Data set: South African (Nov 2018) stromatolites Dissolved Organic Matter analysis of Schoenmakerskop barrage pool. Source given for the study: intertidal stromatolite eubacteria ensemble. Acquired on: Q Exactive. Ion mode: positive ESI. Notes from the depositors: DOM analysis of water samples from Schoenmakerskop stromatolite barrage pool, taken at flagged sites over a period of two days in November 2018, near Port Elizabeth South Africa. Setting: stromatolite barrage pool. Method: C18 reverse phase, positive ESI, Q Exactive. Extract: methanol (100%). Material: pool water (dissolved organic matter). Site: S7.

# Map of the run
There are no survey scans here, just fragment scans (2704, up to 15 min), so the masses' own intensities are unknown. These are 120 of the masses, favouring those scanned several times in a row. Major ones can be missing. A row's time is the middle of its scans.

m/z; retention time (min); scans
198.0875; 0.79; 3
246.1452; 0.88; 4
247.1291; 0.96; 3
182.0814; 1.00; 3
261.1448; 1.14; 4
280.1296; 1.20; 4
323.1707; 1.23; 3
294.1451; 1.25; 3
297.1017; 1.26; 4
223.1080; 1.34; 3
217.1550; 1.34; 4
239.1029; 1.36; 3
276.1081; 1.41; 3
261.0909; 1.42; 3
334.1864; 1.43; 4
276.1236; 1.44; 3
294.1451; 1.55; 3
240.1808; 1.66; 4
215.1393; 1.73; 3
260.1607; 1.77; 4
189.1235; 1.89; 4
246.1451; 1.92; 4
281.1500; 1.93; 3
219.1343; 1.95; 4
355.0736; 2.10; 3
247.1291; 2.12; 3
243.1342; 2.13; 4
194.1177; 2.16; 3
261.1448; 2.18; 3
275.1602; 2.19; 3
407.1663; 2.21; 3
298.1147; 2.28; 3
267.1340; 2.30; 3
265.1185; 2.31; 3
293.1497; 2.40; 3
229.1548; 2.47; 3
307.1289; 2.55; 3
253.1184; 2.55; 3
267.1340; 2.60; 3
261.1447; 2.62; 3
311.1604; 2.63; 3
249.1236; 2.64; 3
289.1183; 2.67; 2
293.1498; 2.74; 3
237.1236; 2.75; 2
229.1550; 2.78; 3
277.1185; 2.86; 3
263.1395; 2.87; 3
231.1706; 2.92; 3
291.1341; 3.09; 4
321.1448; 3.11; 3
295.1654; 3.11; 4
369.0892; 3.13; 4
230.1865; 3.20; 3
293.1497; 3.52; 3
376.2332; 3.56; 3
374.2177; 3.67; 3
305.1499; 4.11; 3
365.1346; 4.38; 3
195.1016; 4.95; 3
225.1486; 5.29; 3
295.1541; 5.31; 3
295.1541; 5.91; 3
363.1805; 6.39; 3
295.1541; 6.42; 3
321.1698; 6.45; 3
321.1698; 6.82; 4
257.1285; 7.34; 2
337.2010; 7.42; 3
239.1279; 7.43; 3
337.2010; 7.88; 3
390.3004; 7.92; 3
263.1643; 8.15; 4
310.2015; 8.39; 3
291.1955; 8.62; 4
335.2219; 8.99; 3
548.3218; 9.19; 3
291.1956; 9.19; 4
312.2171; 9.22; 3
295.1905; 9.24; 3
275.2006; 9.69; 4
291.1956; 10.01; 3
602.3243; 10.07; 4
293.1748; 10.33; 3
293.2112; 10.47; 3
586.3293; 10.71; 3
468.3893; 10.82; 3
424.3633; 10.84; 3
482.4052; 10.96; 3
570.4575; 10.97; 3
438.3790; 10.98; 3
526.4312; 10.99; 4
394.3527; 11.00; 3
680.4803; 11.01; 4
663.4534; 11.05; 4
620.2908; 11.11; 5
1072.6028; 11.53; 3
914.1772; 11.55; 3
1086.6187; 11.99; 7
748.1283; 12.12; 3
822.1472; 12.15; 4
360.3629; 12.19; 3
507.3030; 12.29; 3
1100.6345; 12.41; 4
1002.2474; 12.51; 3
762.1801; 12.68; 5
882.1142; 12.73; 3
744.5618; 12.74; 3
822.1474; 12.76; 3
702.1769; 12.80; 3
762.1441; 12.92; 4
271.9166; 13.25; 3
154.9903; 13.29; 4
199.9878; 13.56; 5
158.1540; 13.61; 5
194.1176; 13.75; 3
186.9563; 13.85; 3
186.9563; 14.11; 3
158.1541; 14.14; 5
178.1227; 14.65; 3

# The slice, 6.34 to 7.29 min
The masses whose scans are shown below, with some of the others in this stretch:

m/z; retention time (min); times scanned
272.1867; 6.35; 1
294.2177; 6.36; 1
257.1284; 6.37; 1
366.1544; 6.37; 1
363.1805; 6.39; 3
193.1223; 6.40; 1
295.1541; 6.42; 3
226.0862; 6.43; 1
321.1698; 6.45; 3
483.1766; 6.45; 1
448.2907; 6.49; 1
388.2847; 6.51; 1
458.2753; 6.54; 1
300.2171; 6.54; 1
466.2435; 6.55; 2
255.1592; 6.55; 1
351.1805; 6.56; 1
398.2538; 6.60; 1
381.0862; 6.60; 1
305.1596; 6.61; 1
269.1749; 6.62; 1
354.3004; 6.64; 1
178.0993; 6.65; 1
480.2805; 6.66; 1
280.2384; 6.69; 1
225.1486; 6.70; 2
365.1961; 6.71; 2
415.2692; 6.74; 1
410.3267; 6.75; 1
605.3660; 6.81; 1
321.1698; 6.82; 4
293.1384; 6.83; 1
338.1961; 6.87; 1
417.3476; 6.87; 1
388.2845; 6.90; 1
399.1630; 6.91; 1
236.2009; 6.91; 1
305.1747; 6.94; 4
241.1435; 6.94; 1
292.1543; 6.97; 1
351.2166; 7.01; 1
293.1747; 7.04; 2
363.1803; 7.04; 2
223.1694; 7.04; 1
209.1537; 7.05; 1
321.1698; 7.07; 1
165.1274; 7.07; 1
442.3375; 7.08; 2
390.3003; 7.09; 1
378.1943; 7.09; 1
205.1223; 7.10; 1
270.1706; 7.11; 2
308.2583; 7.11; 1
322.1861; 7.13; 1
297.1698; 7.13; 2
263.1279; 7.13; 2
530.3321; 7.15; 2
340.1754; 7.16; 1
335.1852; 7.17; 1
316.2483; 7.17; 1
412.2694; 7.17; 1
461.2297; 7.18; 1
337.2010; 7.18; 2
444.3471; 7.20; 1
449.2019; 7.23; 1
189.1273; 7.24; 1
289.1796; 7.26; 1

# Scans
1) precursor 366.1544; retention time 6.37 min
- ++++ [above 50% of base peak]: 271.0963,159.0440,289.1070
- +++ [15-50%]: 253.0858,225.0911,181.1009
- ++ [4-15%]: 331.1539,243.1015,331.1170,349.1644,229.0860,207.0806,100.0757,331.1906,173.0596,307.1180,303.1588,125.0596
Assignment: C18H24NO7+; most likely C18H20O7 as [M+NH4]+. No structure assigned.
Peaks: 125.0596 = C7H9O2+ | 159.0440 = C10H7O2+ | 173.0596 = C11H9O2+ loss of C7H15NO5 | 181.1009 = C14H13+ loss of C4H11NO7 | 207.0806 = C15H11O+ | 225.0911 = C15H13O2+ | 229.0860 = C14H13O3+ loss of C4H11NO4 | 243.1015 = C15H15O3+ loss of C3H9NO4 | 253.0858 = C16H13O3+ | 271.0963 = C16H15O4+ | 289.1070 = C16H17O5+ loss of C2H7NO2 | 307.1180 = C16H19O6+ loss of C2H5NO | 331.1170 = C18H19O6+ loss of H2O + NH3

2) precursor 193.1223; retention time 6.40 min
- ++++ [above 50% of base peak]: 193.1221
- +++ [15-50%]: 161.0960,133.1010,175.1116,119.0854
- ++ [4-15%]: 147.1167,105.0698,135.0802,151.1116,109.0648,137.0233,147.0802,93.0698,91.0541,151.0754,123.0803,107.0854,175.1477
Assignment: The ion is C12H17O2+.
Peaks: 91.0541 = C7H7+ loss of C5H10O2 | 93.0698 = C7H9+ loss of C5H8O2 | 105.0698 = C8H9+ loss of C4H8O2 | 107.0854 = C8H11+ loss of C4H6O2 | 109.0648 = C7H9O+ loss of C5H8O | 119.0854 = C9H11+ loss of C3H6O2 | 123.0803 = C8H11O+ loss of C4H6O | 133.1010 = C10H13+ loss of C2H4O2 | 135.0802 = C9H11O+ loss of C3H6O | 147.0802 = C10H11O+ loss of C2H6O | 147.1167 = C11H15+ loss of CH2O2 | 151.0754 = C9H11O2+ loss of C3H6 | 151.1116 = C10H15O+ loss of C2H2O | 161.0960 = C11H13O+ loss of CH4O | 175.1116 = C12H15O+ loss of H2O | 193.1221 = precursor

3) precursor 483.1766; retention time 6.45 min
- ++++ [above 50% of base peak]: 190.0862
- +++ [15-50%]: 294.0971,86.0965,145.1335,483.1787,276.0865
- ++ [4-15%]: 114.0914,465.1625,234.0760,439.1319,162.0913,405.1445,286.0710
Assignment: C25H27N2O8+; most likely C25H26N2O8 as [M+H]+. No structure assigned.
Peaks: 86.0965 = C5H12N+ | 114.0914 = C6H12NO+ | 145.1335 = C7H17N2O+ | 162.0913 = C10H12NO+ | 190.0862 = C11H12NO2+ | 234.0760 = C12H12NO4+ | 276.0865 = C14H14NO5+ | 286.0710 = C15H12NO5+ loss of C10H15NO3 | 294.0971 = C14H16NO6+ loss of C11H11NO2 | 405.1445 = C23H21N2O5+ loss of C2H6O3 | 483.1787 = precursor

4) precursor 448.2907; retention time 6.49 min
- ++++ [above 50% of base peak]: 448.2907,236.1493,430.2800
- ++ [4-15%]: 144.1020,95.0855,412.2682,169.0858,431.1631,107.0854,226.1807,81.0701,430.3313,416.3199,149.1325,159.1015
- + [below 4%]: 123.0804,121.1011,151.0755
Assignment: C22H42NO8+; most likely C22H41NO8 as [M+H]+. No structure assigned.
Peaks: 81.0701 = C6H9+ | 95.0855 = C7H11+ | 107.0854 = C8H11+ | 123.0804 = C8H11O+ | 144.1020 = C7H14NO2+ | 149.1325 = C11H17+ | 151.0755 = C9H11O2+ | 159.1015 = C8H15O3+ | 169.0858 = C9H13O3+ | 226.1807 = C13H24NO2+ | 236.1493 = C10H22NO5+ | 412.2682 = C22H38NO6+ loss of 2 H2O | 430.2800 = C22H40NO7+ loss of H2O | 448.2907 = precursor

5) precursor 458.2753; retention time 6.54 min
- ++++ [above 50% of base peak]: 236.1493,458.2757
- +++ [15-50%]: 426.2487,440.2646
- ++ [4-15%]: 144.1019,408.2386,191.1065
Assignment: The ion is C23H40NO8+.
Peaks: 144.1019 = C7H14NO2+ | 191.1065 = C12H15O2+ | 236.1493 = C10H22NO5+ | 408.2386 = C22H34NO6+ | 426.2487 = C22H36NO7+ loss of CH4O | 440.2646 = C23H38NO7+ loss of H2O | 458.2757 = precursor

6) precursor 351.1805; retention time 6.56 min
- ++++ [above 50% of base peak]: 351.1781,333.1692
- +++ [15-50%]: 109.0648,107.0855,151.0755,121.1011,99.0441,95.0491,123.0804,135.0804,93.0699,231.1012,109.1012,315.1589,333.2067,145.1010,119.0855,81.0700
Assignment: C19H27O6+; most likely C19H26O6 as [M+H]+. No structure assigned.
Peaks: 81.0700 = C6H9+ | 93.0699 = C7H9+ | 95.0491 = C6H7O+ | 99.0441 = C5H7O2+ | 107.0855 = C8H11+ | 109.0648 = C7H9O+ | 109.1012 = C8H13+ | 119.0855 = C9H11+ | 123.0804 = C8H11O+ | 135.0804 = C9H11O+ | 145.1010 = C11H13+ | 151.0755 = C9H11O2+ | 231.1012 = C14H15O3+ loss of C5H12O3 | 315.1589 = C19H23O4+ loss of 2 H2O | 333.1692 = C19H25O5+ loss of H2O | 351.1781 = precursor

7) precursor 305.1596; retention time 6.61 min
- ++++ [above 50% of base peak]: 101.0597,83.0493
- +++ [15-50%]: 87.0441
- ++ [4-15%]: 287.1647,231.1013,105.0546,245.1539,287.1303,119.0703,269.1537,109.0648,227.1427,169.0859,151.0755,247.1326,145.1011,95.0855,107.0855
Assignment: C14H25O7+; most likely C14H24O7 as [M+H]+. No structure assigned.
Peaks: 83.0493 = C5H7O+ | 87.0441 = C4H7O2+ | 95.0855 = C7H11+ | 101.0597 = C5H9O2+ | 105.0546 = C4H9O3+ | 107.0855 = C8H11+ loss of C6H14O7 | 109.0648 = C7H9O+ loss of C7H16O6 | 119.0703 = C5H11O3+ loss of C9H14O4 | 145.1011 = C11H13+ | 151.0755 = C9H11O2+ | 169.0859 = C9H13O3+ loss of C5H12O4

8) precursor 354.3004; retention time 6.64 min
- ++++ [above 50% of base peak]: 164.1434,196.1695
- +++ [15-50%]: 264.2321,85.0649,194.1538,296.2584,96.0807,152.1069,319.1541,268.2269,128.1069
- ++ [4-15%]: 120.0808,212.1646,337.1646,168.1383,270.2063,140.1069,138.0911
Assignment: The ion is C21H40NO3+.
Peaks: 85.0649 = C5H9O+ | 96.0807 = C6H10N+ | 120.0808 = C8H10N+ | 128.1069 = C7H14NO+ | 138.0911 = C8H12NO+ | 140.1069 = C8H14NO+ | 152.1069 = C9H14NO+ | 164.1434 = C11H18N+ loss of C10H22O3 | 168.1383 = C10H18NO+ loss of C11H22O2 | 194.1538 = C12H20NO+ loss of C9H20O2 | 196.1695 = C12H22NO+ loss of C9H18O2 | 212.1646 = C12H22NO2+ loss of C9H18O | 264.2321 = C17H30NO+ loss of C4H10O2 | 268.2269 = C16H30NO2+ loss of C5H10O | 270.2063 = C15H28NO3+ loss of C6H12 | 296.2584 = C18H34NO2+ loss of C3H6O

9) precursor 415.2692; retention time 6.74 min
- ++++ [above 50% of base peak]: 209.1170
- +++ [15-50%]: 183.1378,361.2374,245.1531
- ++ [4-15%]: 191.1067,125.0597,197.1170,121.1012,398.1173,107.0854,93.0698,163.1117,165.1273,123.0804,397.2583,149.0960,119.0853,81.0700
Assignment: C22H39O7+; most likely C22H38O7 as [M+H]+. No structure assigned.
Peaks: 81.0700 = C6H9+ | 93.0698 = C7H9+ | 107.0854 = C8H11+ | 119.0853 = C9H11+ | 123.0804 = C8H11O+ | 125.0597 = C7H9O2+ | 149.0960 = C10H13O+ | 163.1117 = C11H15O+ | 165.1273 = C11H17O+ | 183.1378 = C11H19O2+ | 191.1067 = C12H15O2+ | 197.1170 = C11H17O3+ | 209.1170 = C12H17O3+ | 361.2374 = C22H33O4+ loss of 3 H2O | 397.2583 = C22H37O6+ loss of H2O

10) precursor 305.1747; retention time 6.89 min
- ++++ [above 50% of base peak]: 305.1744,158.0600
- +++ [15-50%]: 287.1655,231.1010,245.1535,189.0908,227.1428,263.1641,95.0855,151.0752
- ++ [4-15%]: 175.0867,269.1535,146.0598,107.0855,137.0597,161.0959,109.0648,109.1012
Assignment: The ion is C18H25O4+. This scan alone may not settle the call.
Peaks: 95.0855 = C7H11+ | 107.0855 = C8H11+ loss of C10H14O4 | 109.0648 = C7H9O+ loss of C11H16O3 | 109.1012 = C8H13+ loss of C10H12O4 | 137.0597 = C8H9O2+ loss of C10H16O2 | 151.0752 = C9H11O2+ loss of C9H14O2 | 161.0959 = C11H13O+ loss of C7H12O3 | 189.0908 = C12H13O2+ loss of C6H12O2 | 227.1428 = C16H19O+ loss of C2H6O3 | 231.1010 = C14H15O3+ loss of C4H10O | 245.1535 = C16H21O2+ loss of C2H4O2 | 263.1641 = C16H23O3+ loss of C2H2O | 269.1535 = C18H21O2+ loss of 2 H2O | 305.1744 = precursor

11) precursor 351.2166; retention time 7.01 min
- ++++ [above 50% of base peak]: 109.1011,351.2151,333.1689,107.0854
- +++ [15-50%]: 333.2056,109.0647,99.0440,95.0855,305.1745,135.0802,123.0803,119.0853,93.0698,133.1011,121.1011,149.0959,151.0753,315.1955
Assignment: C20H31O5+; most likely C20H30O5 as [M+H]+. No structure assigned.
Peaks: 93.0698 = C7H9+ | 95.0855 = C7H11+ | 99.0440 = C5H7O2+ | 107.0854 = C8H11+ | 109.0647 = C7H9O+ | 109.1011 = C8H13+ | 119.0853 = C9H11+ | 123.0803 = C8H11O+ | 133.1011 = C10H13+ | 135.0802 = C9H11O+ | 149.0959 = C10H13O+ | 151.0753 = C9H11O2+ | 305.1745 = C18H25O4+ loss of C2H6O | 315.1955 = C20H27O3+ loss of 2 H2O | 333.2056 = C20H29O4+ loss of H2O | 351.2151 = precursor

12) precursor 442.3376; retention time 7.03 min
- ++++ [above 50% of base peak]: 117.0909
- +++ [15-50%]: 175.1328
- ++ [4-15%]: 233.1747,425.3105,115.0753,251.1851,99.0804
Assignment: Likely PPG (7), CC(O)COC(C)COC(C)COC(C)COC(C)COC(C)COC(C)CO (C21H44O8, [M+NH4]+).
Peaks: 99.0804 = C6H11O+ | 115.0753 = C6H11O2+ | 117.0909 = C6H13O2+ | 175.1328 = C9H19O3+ | 233.1747 = C12H25O4+ | 251.1851 = C12H27O5+ loss of C9H21NO3 | 425.3105 = C21H45O8+ loss of NH3
Ranked candidates for C21H44O8 [M+NH4]+: 0.76 PPG (7), CC(O)COC(C)COC(C)COC(C)COC(C)COC(C)COC(C)CO | 0.04 CC(O)COCC(C)OCC(C)OCC(C)OCC(C)OCC(C)OCC(C)O | 0.20 none of these

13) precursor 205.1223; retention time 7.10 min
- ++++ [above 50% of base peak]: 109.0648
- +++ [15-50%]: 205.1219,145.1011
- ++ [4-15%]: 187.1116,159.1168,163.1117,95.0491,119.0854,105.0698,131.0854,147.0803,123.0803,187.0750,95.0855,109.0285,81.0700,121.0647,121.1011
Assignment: The ion is C13H17O2+.
Peaks: 81.0700 = C6H9+ loss of C7H8O2 | 95.0491 = C6H7O+ loss of C7H10O | 95.0855 = C7H11+ loss of C6H6O2 | 105.0698 = C8H9+ loss of C5H8O2 | 109.0285 = C6H5O2+ loss of C7H12 | 109.0648 = C7H9O+ loss of C6H8O | 119.0854 = C9H11+ loss of C4H6O2 | 121.0647 = C8H9O+ loss of C5H8O | 123.0803 = C8H11O+ loss of C5H6O | 131.0854 = C10H11+ loss of C3H6O2 | 145.1011 = C11H13+ loss of C2H4O2 | 147.0803 = C10H11O+ loss of C3H6O | 159.1168 = C12H15+ loss of CH2O2 | 163.1117 = C11H15O+ loss of C2H2O | 187.1116 = C13H15O+ loss of H2O | 205.1219 = precursor

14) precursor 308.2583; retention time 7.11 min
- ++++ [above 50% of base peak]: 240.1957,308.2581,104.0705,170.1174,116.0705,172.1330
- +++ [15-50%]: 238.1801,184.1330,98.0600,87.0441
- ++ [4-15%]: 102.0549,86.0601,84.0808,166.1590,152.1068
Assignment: The ion is C19H34NO2+.
Peaks: 84.0808 = C5H10N+ | 86.0601 = C4H8NO+ | 87.0441 = C4H7O2+ | 98.0600 = C5H8NO+ | 102.0549 = C4H8NO2+ | 104.0705 = C4H10NO2+ | 116.0705 = C5H10NO2+ loss of C14H24 | 152.1068 = C9H14NO+ loss of C10H20O | 166.1590 = C11H20N+ loss of C8H14O2 | 170.1174 = C9H16NO2+ loss of C10H18 | 172.1330 = C9H18NO2+ loss of C10H16 | 184.1330 = C10H18NO2+ loss of C9H16 | 238.1801 = C14H24NO2+ loss of C5H10 | 240.1957 = C14H26NO2+ loss of C5H8 | 308.2581 = precursor

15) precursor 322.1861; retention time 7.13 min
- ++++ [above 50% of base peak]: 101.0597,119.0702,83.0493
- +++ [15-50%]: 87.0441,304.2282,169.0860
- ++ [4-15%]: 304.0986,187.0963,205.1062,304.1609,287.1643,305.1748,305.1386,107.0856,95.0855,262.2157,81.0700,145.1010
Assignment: C14H28NO7+; most likely C14H24O7 as [M+NH4]+. No structure assigned.
Peaks: 81.0700 = C6H9+ | 83.0493 = C5H7O+ | 87.0441 = C4H7O2+ | 95.0855 = C7H11+ | 101.0597 = C5H9O2+ | 107.0856 = C8H11+ | 119.0702 = C5H11O3+ | 145.1010 = C11H13+ | 169.0860 = C9H13O3+ | 187.0963 = C9H15O4+ loss of C5H13NO3 | 205.1062 = C9H17O5+ loss of C5H11NO2

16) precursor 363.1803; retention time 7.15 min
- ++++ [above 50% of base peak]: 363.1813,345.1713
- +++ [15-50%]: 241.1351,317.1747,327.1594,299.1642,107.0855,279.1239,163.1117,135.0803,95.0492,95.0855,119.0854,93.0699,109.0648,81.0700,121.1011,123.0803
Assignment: The ion is C20H27O6+.
Peaks: 81.0700 = C6H9+ | 93.0699 = C7H9+ | 95.0492 = C6H7O+ | 95.0855 = C7H11+ | 107.0855 = C8H11+ | 109.0648 = C7H9O+ | 119.0854 = C9H11+ | 123.0803 = C8H11O+ | 135.0803 = C9H11O+ | 163.1117 = C11H15O+ | 299.1642 = C19H23O3+ loss of CH2O2 + H2O | 317.1747 = C19H25O4+ loss of CH2O2 | 327.1594 = C20H23O4+ loss of 2 H2O | 363.1813 = precursor
Ranked candidates for C20H26O6 [M+H]+: 0.06 Nodosin, C=C1C(=O)C23CC1CC(O)C2C12COC(O)C1C(C)(C)CCC2OC3=O | 0.04 C=C(C)C1CCC2(O)C(=O)OC3CC(C)(CC(=O)C=C(C)C(=O)C1)OC32 | 0.90 none of these

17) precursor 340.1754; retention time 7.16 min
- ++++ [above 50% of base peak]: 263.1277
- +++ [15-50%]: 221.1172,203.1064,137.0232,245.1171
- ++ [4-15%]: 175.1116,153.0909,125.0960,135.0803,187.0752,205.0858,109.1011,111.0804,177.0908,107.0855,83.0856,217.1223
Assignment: C17H26NO6+; most likely C17H22O6 as [M+NH4]+. No structure assigned.
Peaks: 83.0856 = C6H11+ | 107.0855 = C8H11+ | 109.1011 = C8H13+ | 111.0804 = C7H11O+ | 125.0960 = C8H13O+ | 135.0803 = C9H11O+ | 137.0232 = C7H5O3+ | 153.0909 = C9H13O2+ loss of C8H13NO4 | 175.1116 = C12H15O+ loss of C5H11NO5 | 177.0908 = C11H13O2+ loss of C6H13NO4 | 187.0752 = C12H11O2+ | 203.1064 = C13H15O2+ loss of C4H11NO4 | 205.0858 = C12H13O3+ loss of C5H13NO3 | 217.1223 = C14H17O2+ loss of C3H9NO4 | 221.1172 = C13H17O3+ loss of C4H9NO3 | 245.1171 = C15H17O3+ | 263.1277 = C15H19O4+ loss of C2H7NO2

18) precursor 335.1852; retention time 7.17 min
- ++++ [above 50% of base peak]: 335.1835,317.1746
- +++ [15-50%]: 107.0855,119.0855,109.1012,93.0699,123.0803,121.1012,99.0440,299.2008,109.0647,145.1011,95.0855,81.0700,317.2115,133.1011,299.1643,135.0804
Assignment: The ion is C19H27O5+.
Peaks: 81.0700 = C6H9+ | 93.0699 = C7H9+ | 95.0855 = C7H11+ | 99.0440 = C5H7O2+ | 107.0855 = C8H11+ | 109.0647 = C7H9O+ | 109.1012 = C8H13+ | 119.0855 = C9H11+ | 123.0803 = C8H11O+ | 133.1011 = C10H13+ | 135.0804 = C9H11O+ | 145.1011 = C11H13+ loss of C8H14O5 | 299.1643 = C19H23O3+ loss of 2 H2O | 317.1746 = C19H25O4+ loss of H2O | 335.1835 = precursor

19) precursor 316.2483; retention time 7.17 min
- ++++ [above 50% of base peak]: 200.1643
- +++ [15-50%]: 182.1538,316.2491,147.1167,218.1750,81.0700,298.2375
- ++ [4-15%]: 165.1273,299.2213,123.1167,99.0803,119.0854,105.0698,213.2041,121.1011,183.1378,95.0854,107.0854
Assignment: The ion is C17H34NO4+.
Peaks: 81.0700 = C6H9+ | 95.0854 = C7H11+ | 99.0803 = C6H11O+ | 105.0698 = C8H9+ | 107.0854 = C8H11+ | 119.0854 = C9H11+ | 123.1167 = C9H15+ loss of C8H19NO4 | 147.1167 = C11H15+ | 165.1273 = C11H17O+ | 182.1538 = C11H20NO+ loss of C6H14O3 | 183.1378 = C11H19O2+ loss of C6H15NO2 | 200.1643 = C11H22NO2+ loss of C6H12O2 | 218.1750 = C11H24NO3+ loss of C6H10O | 298.2375 = C17H32NO3+ loss of H2O | 299.2213 = C17H31O4+ loss of NH3 | 316.2491 = precursor

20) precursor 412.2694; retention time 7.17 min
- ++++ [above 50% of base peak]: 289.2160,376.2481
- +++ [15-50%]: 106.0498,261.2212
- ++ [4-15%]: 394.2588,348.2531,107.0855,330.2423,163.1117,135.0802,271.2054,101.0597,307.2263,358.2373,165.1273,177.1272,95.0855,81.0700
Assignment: C22H38NO6+; most likely C22H37NO6 as [M+H]+. No structure assigned.
Peaks: 81.0700 = C6H9+ | 95.0855 = C7H11+ | 101.0597 = C5H9O2+ | 106.0498 = C3H8NO3+ | 107.0855 = C8H11+ | 135.0802 = C9H11O+ | 163.1117 = C11H15O+ | 165.1273 = C11H17O+ | 177.1272 = C12H17O+ | 261.2212 = C18H29O+ loss of C4H9NO5 | 271.2054 = C19H27O+ | 289.2160 = C19H29O2+ loss of C3H9NO4 | 307.2263 = C19H31O3+ loss of C3H7NO3 | 330.2423 = C21H32NO2+ | 348.2531 = C21H34NO3+ loss of CH2O2 + H2O | 358.2373 = C22H32NO3+ loss of 3 H2O | 376.2481 = C22H34NO4+ loss of 2 H2O | 394.2588 = C22H36NO5+ loss of H2O

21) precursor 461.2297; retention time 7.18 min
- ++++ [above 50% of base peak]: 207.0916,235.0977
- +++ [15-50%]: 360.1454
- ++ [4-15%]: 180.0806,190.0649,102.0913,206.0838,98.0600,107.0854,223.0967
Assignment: C25H29N6O3+; most likely C25H28N6O3 as [M+H]+. No structure assigned.
Peaks: 98.0600 = C5H8NO+ | 102.0913 = C5H12NO+ | 107.0854 = C8H11+ | 180.0806 = C13H10N+ | 190.0649 = C14H8N+ | 207.0916 = C14H11N2+ | 235.0977 = C14H11N4+ | 360.1454 = C20H18N5O2+ loss of C5H11NO

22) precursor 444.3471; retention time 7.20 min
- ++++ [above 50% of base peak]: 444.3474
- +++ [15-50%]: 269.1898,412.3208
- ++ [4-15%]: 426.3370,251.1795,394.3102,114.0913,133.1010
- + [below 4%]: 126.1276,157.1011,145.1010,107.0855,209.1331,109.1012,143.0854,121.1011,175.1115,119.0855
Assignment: The ion is C28H46NO3+. Likely class: Steroids and steroid derivatives.
Peaks: 107.0855 = C8H11+ | 109.1012 = C8H13+ | 114.0913 = C6H12NO+ | 119.0855 = C9H11+ | 126.1276 = C8H16N+ | 133.1010 = C10H13+ | 143.0854 = C11H11+ | 145.1010 = C11H13+ | 157.1011 = C12H13+ | 175.1115 = C12H15O+ | 209.1331 = C16H17+ | 269.1898 = C19H25O+ loss of C9H21NO2 | 394.3102 = C27H40NO+ | 412.3208 = C27H42NO2+ loss of CH4O | 426.3370 = C28H44NO2+ loss of H2O | 444.3474 = precursor

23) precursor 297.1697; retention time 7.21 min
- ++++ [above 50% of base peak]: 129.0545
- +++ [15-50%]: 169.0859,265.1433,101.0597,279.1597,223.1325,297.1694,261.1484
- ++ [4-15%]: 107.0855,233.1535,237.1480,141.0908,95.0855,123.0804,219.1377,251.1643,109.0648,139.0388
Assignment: The ion is C16H25O5+.
Peaks: 95.0855 = C7H11+ | 101.0597 = C5H9O2+ loss of C11H16O3 | 107.0855 = C8H11+ loss of C8H14O5 | 109.0648 = C7H9O+ loss of C9H16O4 | 123.0804 = C8H11O+ loss of C8H14O4 | 129.0545 = C6H9O3+ loss of C10H16O2 | 139.0388 = C7H7O3+ loss of C9H18O2 | 141.0908 = C8H13O2+ loss of C8H12O3 | 169.0859 = C9H13O3+ loss of C7H12O2 | 219.1377 = C14H19O2+ loss of C2H6O3 | 223.1325 = C13H19O3+ loss of C3H6O2 | 233.1535 = C15H21O2+ loss of CH2O2 + H2O | 237.1480 = C14H21O3+ loss of C2H4O2 | 251.1643 = C15H23O3+ loss of CH2O2 | 261.1484 = C16H21O3+ loss of 2 H2O | 265.1433 = C15H21O4+ loss of CH4O | 279.1597 = C16H23O4+ loss of H2O | 297.1694 = precursor

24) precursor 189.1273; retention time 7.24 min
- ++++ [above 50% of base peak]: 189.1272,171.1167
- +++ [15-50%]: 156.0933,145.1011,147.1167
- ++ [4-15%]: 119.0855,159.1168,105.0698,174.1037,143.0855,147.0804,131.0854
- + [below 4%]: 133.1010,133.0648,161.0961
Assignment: The ion is C13H17O+. May be an in-source fragment.
Peaks: 105.0698 = C8H9+ loss of C5H8O | 119.0855 = C9H11+ loss of C4H6O | 131.0854 = C10H11+ loss of C3H6O | 133.0648 = C9H9O+ loss of C4H8 | 133.1010 = C10H13+ loss of C3H4O | 143.0855 = C11H11+ loss of C2H6O | 145.1011 = C11H13+ loss of C2H4O | 147.0804 = C10H11O+ loss of C3H6 | 147.1167 = C11H15+ loss of C2H2O | 156.0933 = C12H12+• | 159.1168 = C12H15+ loss of CH2O | 161.0961 = C11H13O+ loss of C2H4 | 171.1167 = C13H15+ loss of H2O | 189.1272 = precursor

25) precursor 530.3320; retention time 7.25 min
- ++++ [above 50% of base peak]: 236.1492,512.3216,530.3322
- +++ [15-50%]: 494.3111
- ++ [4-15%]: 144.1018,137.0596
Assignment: Best ion formula, uncertain: C27H48NO9+.
Peaks: 137.0596 = C8H9O2+ | 144.1018 = C7H14NO2+ | 236.1492 = C10H22NO5+ | 494.3111 = C27H44NO7+ loss of 2 H2O | 512.3216 = C27H46NO8+ loss of H2O | 530.3322 = precursor

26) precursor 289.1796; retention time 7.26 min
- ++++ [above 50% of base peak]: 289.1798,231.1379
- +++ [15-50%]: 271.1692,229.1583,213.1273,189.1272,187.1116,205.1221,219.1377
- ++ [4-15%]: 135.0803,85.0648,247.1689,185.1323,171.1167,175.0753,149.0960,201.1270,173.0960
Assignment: The ion is C18H25O3+.
Peaks: 85.0648 = C5H9O+ | 135.0803 = C9H11O+ loss of C9H14O2 | 149.0960 = C10H13O+ loss of C8H12O2 | 171.1167 = C13H15+ loss of C5H10O3 | 173.0960 = C12H13O+ loss of C6H12O2 | 175.0753 = C11H11O2+ loss of C7H14O | 185.1323 = C14H17+ loss of C4H8O3 | 187.1116 = C13H15O+ loss of C5H10O2 | 189.1272 = C13H17O+ loss of C5H8O2 | 201.1270 = C14H17O+ loss of C4H8O2 | 205.1221 = C13H17O2+ loss of C5H8O | 213.1273 = C15H17O+ loss of C3H8O2 | 219.1377 = C14H19O2+ loss of C4H6O | 229.1583 = C16H21O+ loss of C2H4O2 | 231.1379 = C15H19O2+ loss of C3H6O | 247.1689 = C16H23O2+ loss of C2H2O | 271.1692 = C18H23O2+ loss of H2O | 289.1798 = precursor

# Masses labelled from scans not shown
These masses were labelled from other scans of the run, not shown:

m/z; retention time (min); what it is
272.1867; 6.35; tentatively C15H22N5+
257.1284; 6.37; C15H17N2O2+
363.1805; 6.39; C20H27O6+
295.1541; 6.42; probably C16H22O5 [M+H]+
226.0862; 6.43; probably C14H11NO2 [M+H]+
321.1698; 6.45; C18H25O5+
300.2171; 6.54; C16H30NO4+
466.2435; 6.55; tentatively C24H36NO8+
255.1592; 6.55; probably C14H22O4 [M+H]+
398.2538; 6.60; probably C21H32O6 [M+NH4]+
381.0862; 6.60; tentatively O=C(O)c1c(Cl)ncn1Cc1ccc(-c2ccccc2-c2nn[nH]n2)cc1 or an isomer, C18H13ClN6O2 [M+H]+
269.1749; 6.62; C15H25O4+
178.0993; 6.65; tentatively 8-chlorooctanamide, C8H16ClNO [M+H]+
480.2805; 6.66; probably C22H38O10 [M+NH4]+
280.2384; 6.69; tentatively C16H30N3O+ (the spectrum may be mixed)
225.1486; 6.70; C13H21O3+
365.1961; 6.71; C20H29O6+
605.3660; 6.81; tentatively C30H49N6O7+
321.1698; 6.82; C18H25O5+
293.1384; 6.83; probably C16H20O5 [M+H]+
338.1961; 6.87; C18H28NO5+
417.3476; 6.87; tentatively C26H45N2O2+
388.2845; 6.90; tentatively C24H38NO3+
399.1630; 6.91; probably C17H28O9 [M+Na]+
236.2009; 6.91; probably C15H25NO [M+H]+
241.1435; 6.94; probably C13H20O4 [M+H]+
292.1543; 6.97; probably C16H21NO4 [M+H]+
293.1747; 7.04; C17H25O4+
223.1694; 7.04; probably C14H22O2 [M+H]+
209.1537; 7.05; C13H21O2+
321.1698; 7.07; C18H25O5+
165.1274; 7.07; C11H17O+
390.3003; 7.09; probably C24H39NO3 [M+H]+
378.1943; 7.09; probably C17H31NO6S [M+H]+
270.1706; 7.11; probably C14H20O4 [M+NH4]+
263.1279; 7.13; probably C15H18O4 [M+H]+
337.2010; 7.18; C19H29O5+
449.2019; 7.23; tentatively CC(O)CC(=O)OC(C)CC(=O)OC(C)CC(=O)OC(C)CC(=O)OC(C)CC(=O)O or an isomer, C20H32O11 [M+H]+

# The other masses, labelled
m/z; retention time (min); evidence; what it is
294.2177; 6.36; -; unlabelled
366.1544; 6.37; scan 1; probably C18H20O7 [M+NH4]+
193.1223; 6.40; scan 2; C12H17O2+
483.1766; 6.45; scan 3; probably C25H26N2O8 [M+H]+
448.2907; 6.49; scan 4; probably C22H41NO8 [M+H]+
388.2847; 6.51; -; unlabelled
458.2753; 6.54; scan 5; C23H40NO8+
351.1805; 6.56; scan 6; probably C19H26O6 [M+H]+
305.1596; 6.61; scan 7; probably C14H24O7 [M+H]+
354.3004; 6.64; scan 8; C21H40NO3+
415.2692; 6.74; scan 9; probably C22H38O7 [M+H]+
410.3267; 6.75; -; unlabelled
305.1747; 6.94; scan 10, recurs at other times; probably C18H25O4+ (perhaps background, or a peak's tail)
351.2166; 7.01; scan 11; probably C20H30O5 [M+H]+
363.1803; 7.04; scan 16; C20H27O6+
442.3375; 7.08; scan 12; likely PPG (7), C21H44O8 [M+NH4]+, usually a lab contaminant
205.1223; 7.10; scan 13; C13H17O2+
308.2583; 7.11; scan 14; C19H34NO2+
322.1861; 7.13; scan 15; probably C14H24O7 [M+NH4]+
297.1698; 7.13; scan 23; C16H25O5+
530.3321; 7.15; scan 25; tentatively C27H48NO9+
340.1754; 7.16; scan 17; probably C17H22O6 [M+NH4]+
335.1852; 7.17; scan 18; C19H27O5+
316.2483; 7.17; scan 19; C17H34NO4+
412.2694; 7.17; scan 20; probably C22H37NO6 [M+H]+
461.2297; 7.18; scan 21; probably C25H28N6O3 [M+H]+
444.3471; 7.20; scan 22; C28H46NO3+
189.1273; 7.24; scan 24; C13H17O+
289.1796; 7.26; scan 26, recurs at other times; C18H25O3+ (perhaps background, or a peak's tail)